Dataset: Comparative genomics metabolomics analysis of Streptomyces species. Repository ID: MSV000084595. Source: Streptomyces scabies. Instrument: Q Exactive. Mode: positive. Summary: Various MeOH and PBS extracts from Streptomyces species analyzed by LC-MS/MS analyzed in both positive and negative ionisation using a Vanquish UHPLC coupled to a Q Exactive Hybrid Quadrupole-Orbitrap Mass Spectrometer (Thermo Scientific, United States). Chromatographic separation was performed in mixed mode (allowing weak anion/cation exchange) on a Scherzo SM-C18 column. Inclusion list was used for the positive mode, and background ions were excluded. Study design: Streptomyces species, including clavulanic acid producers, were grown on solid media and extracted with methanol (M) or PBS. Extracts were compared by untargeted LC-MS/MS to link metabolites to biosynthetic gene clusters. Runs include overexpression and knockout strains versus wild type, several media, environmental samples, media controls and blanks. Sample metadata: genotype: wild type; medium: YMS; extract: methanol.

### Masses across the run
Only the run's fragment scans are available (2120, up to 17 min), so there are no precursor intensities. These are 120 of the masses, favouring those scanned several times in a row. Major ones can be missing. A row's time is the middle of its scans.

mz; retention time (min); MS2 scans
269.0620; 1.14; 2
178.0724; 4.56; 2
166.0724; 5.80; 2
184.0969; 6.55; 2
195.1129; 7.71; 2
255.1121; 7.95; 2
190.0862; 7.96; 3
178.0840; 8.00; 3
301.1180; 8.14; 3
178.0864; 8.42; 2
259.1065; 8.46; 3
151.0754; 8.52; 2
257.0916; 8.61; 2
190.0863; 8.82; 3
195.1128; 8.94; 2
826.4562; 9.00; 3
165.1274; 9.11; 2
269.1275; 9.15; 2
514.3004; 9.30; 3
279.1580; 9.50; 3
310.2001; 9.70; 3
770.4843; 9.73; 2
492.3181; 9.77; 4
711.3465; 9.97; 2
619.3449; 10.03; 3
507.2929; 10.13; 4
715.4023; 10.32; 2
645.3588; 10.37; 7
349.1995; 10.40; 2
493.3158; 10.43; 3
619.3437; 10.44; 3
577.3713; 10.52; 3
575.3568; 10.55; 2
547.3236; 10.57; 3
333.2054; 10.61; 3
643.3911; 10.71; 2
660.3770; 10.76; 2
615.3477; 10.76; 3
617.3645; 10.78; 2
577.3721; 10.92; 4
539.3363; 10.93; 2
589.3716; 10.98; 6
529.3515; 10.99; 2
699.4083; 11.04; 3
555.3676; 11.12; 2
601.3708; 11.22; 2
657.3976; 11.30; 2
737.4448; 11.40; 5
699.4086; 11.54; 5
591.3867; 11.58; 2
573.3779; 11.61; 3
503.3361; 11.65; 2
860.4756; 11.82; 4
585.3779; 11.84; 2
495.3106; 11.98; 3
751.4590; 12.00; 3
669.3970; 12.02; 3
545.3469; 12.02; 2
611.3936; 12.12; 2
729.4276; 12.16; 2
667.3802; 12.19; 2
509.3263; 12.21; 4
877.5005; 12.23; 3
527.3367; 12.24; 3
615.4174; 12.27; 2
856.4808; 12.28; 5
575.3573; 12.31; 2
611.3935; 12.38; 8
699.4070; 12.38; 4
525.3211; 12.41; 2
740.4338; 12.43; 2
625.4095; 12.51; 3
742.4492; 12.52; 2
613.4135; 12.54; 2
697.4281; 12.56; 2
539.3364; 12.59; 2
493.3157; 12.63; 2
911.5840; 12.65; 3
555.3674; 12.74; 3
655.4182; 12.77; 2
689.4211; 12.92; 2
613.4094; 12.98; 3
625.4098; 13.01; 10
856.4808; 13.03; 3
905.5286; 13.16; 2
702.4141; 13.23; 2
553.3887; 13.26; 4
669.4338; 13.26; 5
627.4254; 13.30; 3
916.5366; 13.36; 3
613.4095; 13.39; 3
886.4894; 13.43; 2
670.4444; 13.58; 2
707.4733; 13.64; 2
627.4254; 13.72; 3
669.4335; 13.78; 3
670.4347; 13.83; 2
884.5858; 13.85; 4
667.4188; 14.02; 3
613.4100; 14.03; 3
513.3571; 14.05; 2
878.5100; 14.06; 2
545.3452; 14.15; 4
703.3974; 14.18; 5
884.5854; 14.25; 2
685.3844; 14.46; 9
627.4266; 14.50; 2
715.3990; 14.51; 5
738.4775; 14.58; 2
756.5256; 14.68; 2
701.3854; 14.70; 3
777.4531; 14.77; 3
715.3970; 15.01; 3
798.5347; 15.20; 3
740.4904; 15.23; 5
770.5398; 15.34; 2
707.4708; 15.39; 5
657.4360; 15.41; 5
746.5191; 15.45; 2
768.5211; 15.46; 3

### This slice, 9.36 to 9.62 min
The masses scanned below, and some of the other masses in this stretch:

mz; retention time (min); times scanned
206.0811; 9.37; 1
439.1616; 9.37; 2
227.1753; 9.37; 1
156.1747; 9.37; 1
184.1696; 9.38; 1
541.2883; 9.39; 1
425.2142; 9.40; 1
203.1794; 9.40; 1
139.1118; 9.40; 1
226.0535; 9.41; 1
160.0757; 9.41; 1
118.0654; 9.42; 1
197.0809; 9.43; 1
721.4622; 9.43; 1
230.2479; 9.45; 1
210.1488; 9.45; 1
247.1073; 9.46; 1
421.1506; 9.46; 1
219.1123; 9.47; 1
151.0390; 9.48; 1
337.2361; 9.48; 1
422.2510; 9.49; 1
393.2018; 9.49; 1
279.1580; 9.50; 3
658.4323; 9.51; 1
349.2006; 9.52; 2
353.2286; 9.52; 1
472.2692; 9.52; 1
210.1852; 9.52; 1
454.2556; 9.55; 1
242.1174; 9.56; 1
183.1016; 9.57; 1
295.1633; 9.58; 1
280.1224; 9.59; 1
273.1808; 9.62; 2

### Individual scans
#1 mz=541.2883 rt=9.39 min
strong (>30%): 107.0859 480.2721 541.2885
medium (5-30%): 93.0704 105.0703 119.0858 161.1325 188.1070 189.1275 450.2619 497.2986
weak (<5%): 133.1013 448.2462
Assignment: Tentatively COC1CCC=C(C)C(=O)Nc2ccc(O)c(c2)CC(C)CC(OC)C(O)C(C)C=C(C)C1OC(N)=O or a related isomer (C28H42N2O7, [M+Na]+). Confidence 0.51.

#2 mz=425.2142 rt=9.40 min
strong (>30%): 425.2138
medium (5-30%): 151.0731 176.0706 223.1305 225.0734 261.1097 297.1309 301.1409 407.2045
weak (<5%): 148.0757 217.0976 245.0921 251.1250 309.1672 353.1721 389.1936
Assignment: Ion formula probably C20H34NaO8+. This ion alone may not settle the call. Confidence 0.64.

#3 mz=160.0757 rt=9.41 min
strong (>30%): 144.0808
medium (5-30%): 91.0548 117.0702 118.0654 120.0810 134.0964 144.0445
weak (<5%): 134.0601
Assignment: Assigned ions: 118.0654 C8H8N+, 117.0702 C9H9+. Composition C10H10NO+; not identified further.

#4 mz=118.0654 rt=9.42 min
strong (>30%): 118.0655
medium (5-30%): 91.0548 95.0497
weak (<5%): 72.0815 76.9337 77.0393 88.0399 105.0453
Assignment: Ion formula probably C8H8N+. A better scan would help confirm this.

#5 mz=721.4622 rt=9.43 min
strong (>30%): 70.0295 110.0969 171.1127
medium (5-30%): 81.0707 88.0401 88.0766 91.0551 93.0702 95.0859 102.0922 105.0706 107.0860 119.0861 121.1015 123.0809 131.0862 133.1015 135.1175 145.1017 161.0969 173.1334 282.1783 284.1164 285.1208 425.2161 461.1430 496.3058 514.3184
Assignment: By mass alone: 171.1127 C8H15N2O2+, 110.0969 C7H12N+, 107.0860 C8H11+, 95.0859 C7H11+, 93.0702 C7H9+.

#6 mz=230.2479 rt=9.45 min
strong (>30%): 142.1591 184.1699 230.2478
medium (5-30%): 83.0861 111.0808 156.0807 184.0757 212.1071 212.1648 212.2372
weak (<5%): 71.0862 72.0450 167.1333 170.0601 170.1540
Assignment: Fragment formulas: 212.2372 C14H30N+, 142.1591 C9H20N+, 83.0861 C6H11+, 71.0862 C5H11+. C14H32NO+; most likely C14H31NO as [M+H]+. No structure assigned.

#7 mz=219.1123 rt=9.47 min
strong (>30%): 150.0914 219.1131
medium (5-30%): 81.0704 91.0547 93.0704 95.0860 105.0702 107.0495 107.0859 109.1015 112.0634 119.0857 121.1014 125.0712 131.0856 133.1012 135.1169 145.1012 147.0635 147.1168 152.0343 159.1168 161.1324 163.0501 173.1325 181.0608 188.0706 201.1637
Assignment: C12H15N2O2+; most likely C12H14N2O2 as [M+H]+. No structure assigned. A better scan would help confirm this. Confidence 0.88.

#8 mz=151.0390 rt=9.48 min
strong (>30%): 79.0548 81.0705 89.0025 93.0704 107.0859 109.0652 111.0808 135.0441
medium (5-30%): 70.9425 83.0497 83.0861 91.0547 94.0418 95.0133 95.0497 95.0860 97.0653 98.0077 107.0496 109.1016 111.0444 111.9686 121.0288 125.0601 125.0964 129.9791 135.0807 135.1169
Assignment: Ion formula probably C8H7O3+. Some main peaks are unassigned, so the spectrum may be mixed.

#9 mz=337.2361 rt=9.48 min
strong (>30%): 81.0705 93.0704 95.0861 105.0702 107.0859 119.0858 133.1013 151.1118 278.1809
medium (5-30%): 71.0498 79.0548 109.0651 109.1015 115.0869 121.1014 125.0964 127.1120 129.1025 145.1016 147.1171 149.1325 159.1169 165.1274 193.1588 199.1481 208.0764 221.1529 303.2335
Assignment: By mass alone: 151.1118 C10H15O+, 133.1013 C10H13+, 107.0859 C8H11+, 95.0861 C7H11+, 93.0704 C7H9+.

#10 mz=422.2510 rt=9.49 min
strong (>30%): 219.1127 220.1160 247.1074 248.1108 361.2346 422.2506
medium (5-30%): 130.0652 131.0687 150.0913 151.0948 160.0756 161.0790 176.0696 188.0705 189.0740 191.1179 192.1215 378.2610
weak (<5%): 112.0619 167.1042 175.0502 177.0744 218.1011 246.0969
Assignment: Mass differences fit CO2 to 378.2610. By mass alone: 160.0756 C10H10NO+, 150.0913 C9H12NO+, 130.0652 C9H8N+.

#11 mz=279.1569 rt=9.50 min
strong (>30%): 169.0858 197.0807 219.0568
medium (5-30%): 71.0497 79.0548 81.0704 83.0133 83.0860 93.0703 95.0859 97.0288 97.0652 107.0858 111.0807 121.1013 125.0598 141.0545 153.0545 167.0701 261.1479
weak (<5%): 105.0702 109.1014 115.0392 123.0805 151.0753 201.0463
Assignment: C14H24NaO4+; most likely C14H24O4 as [M+Na]+. No structure assigned. A better scan would help confirm this. Confidence 0.75.

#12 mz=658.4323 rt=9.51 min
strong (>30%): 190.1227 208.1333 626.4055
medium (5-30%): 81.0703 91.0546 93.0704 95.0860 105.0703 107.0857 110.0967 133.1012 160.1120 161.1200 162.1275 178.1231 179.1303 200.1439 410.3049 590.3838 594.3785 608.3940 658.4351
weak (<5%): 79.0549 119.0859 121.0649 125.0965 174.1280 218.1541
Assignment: Formula candidates: C38H60NO8+, score 0.42. By mass alone: 160.1120 C11H14N+, 107.0857 C8H11+, 105.0703 C8H9+, 95.0860 C7H11+, 93.0704 C7H9+.

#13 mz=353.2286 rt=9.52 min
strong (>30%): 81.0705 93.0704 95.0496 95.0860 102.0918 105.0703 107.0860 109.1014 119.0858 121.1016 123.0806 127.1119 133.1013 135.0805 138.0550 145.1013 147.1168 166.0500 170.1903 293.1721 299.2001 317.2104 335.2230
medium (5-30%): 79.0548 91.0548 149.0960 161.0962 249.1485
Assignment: Formula candidates: C15H33N2O7+, score 0.10. By mass alone: 119.0858 C9H11+, 107.0860 C8H11+, 102.0918 C5H12NO+, 95.0860 C7H11+, 95.0496 C6H7O+.

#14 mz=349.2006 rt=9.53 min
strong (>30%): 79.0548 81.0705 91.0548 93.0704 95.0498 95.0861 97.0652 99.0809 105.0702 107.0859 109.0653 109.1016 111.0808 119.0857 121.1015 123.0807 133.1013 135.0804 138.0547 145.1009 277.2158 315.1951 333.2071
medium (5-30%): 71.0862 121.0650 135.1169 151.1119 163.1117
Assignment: Composition C20H29O5+; not identified further. A better scan would help confirm this. Confidence 0.96.

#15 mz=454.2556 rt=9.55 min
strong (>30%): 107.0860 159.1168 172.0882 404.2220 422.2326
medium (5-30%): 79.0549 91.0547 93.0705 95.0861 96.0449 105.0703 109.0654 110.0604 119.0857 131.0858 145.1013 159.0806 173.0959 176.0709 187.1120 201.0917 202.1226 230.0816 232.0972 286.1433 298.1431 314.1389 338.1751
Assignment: By mass alone: 159.1168 C12H15+, 131.0858 C10H11+, 107.0860 C8H11+, 105.0703 C8H9+, 91.0547 C7H7+. Commonly read as 91.0547 (benzyl or tropylium), though other structures fit.

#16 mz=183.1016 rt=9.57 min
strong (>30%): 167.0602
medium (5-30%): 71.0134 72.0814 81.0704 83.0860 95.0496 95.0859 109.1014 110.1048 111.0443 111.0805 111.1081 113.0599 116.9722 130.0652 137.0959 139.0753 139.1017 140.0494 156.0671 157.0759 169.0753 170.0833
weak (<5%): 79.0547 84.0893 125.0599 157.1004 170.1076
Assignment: Composition C10H15O3+; not identified further. Some main peaks are unassigned, so the spectrum may be mixed.

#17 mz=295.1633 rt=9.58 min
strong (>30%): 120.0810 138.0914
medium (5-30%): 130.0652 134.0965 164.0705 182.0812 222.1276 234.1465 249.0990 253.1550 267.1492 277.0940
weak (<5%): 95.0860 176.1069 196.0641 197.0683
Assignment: By mass alone: 138.0914 C8H12NO+.

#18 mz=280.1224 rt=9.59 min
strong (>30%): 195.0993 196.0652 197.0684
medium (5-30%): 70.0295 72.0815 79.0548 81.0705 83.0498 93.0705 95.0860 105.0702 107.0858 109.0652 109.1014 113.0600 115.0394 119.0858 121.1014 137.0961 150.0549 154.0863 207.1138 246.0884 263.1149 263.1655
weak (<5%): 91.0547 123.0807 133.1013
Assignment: By mass alone: 137.0961 C9H13O+, 109.1014 C8H13+, 107.0858 C8H11+, 95.0860 C7H11+, 93.0705 C7H9+.

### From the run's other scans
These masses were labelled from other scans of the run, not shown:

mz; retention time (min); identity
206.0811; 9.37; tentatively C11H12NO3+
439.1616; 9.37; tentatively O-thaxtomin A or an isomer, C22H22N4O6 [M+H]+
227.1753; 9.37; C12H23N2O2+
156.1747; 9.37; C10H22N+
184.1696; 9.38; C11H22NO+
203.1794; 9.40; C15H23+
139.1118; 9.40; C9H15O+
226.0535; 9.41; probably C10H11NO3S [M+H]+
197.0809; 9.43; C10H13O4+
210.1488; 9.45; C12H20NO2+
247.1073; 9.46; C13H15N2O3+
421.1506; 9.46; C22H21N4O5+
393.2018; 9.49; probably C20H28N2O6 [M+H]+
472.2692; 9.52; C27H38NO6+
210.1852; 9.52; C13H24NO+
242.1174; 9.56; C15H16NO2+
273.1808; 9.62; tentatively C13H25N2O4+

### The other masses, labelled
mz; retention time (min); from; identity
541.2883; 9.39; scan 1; tentatively COC1CCC=C(C)C(=O)Nc2ccc(O)c(c2)CC(C)CC(OC)C(O)C(C)C=C(C)C1OC(N)=O or an isomer, C28H42N2O7 [M+Na]+
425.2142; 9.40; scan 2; tentatively C20H34NaO8+
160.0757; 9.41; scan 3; probably C10H10NO+
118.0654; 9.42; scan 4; tentatively C8H8N+
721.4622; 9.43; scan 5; unknown
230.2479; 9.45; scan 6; probably C14H31NO [M+H]+
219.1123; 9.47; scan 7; probably C12H14N2O2 [M+H]+
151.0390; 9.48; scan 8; tentatively C8H7O3+ (the spectrum may be mixed)
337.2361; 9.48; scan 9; unknown
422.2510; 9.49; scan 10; unknown
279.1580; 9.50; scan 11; probably C14H24O4 [M+Na]+
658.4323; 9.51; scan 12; unknown
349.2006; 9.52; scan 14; probably C20H29O5+
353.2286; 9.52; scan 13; unknown
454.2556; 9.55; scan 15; unknown
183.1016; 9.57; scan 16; probably C10H15O3+ (the spectrum may be mixed)
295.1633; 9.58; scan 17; unknown
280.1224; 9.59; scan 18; unknown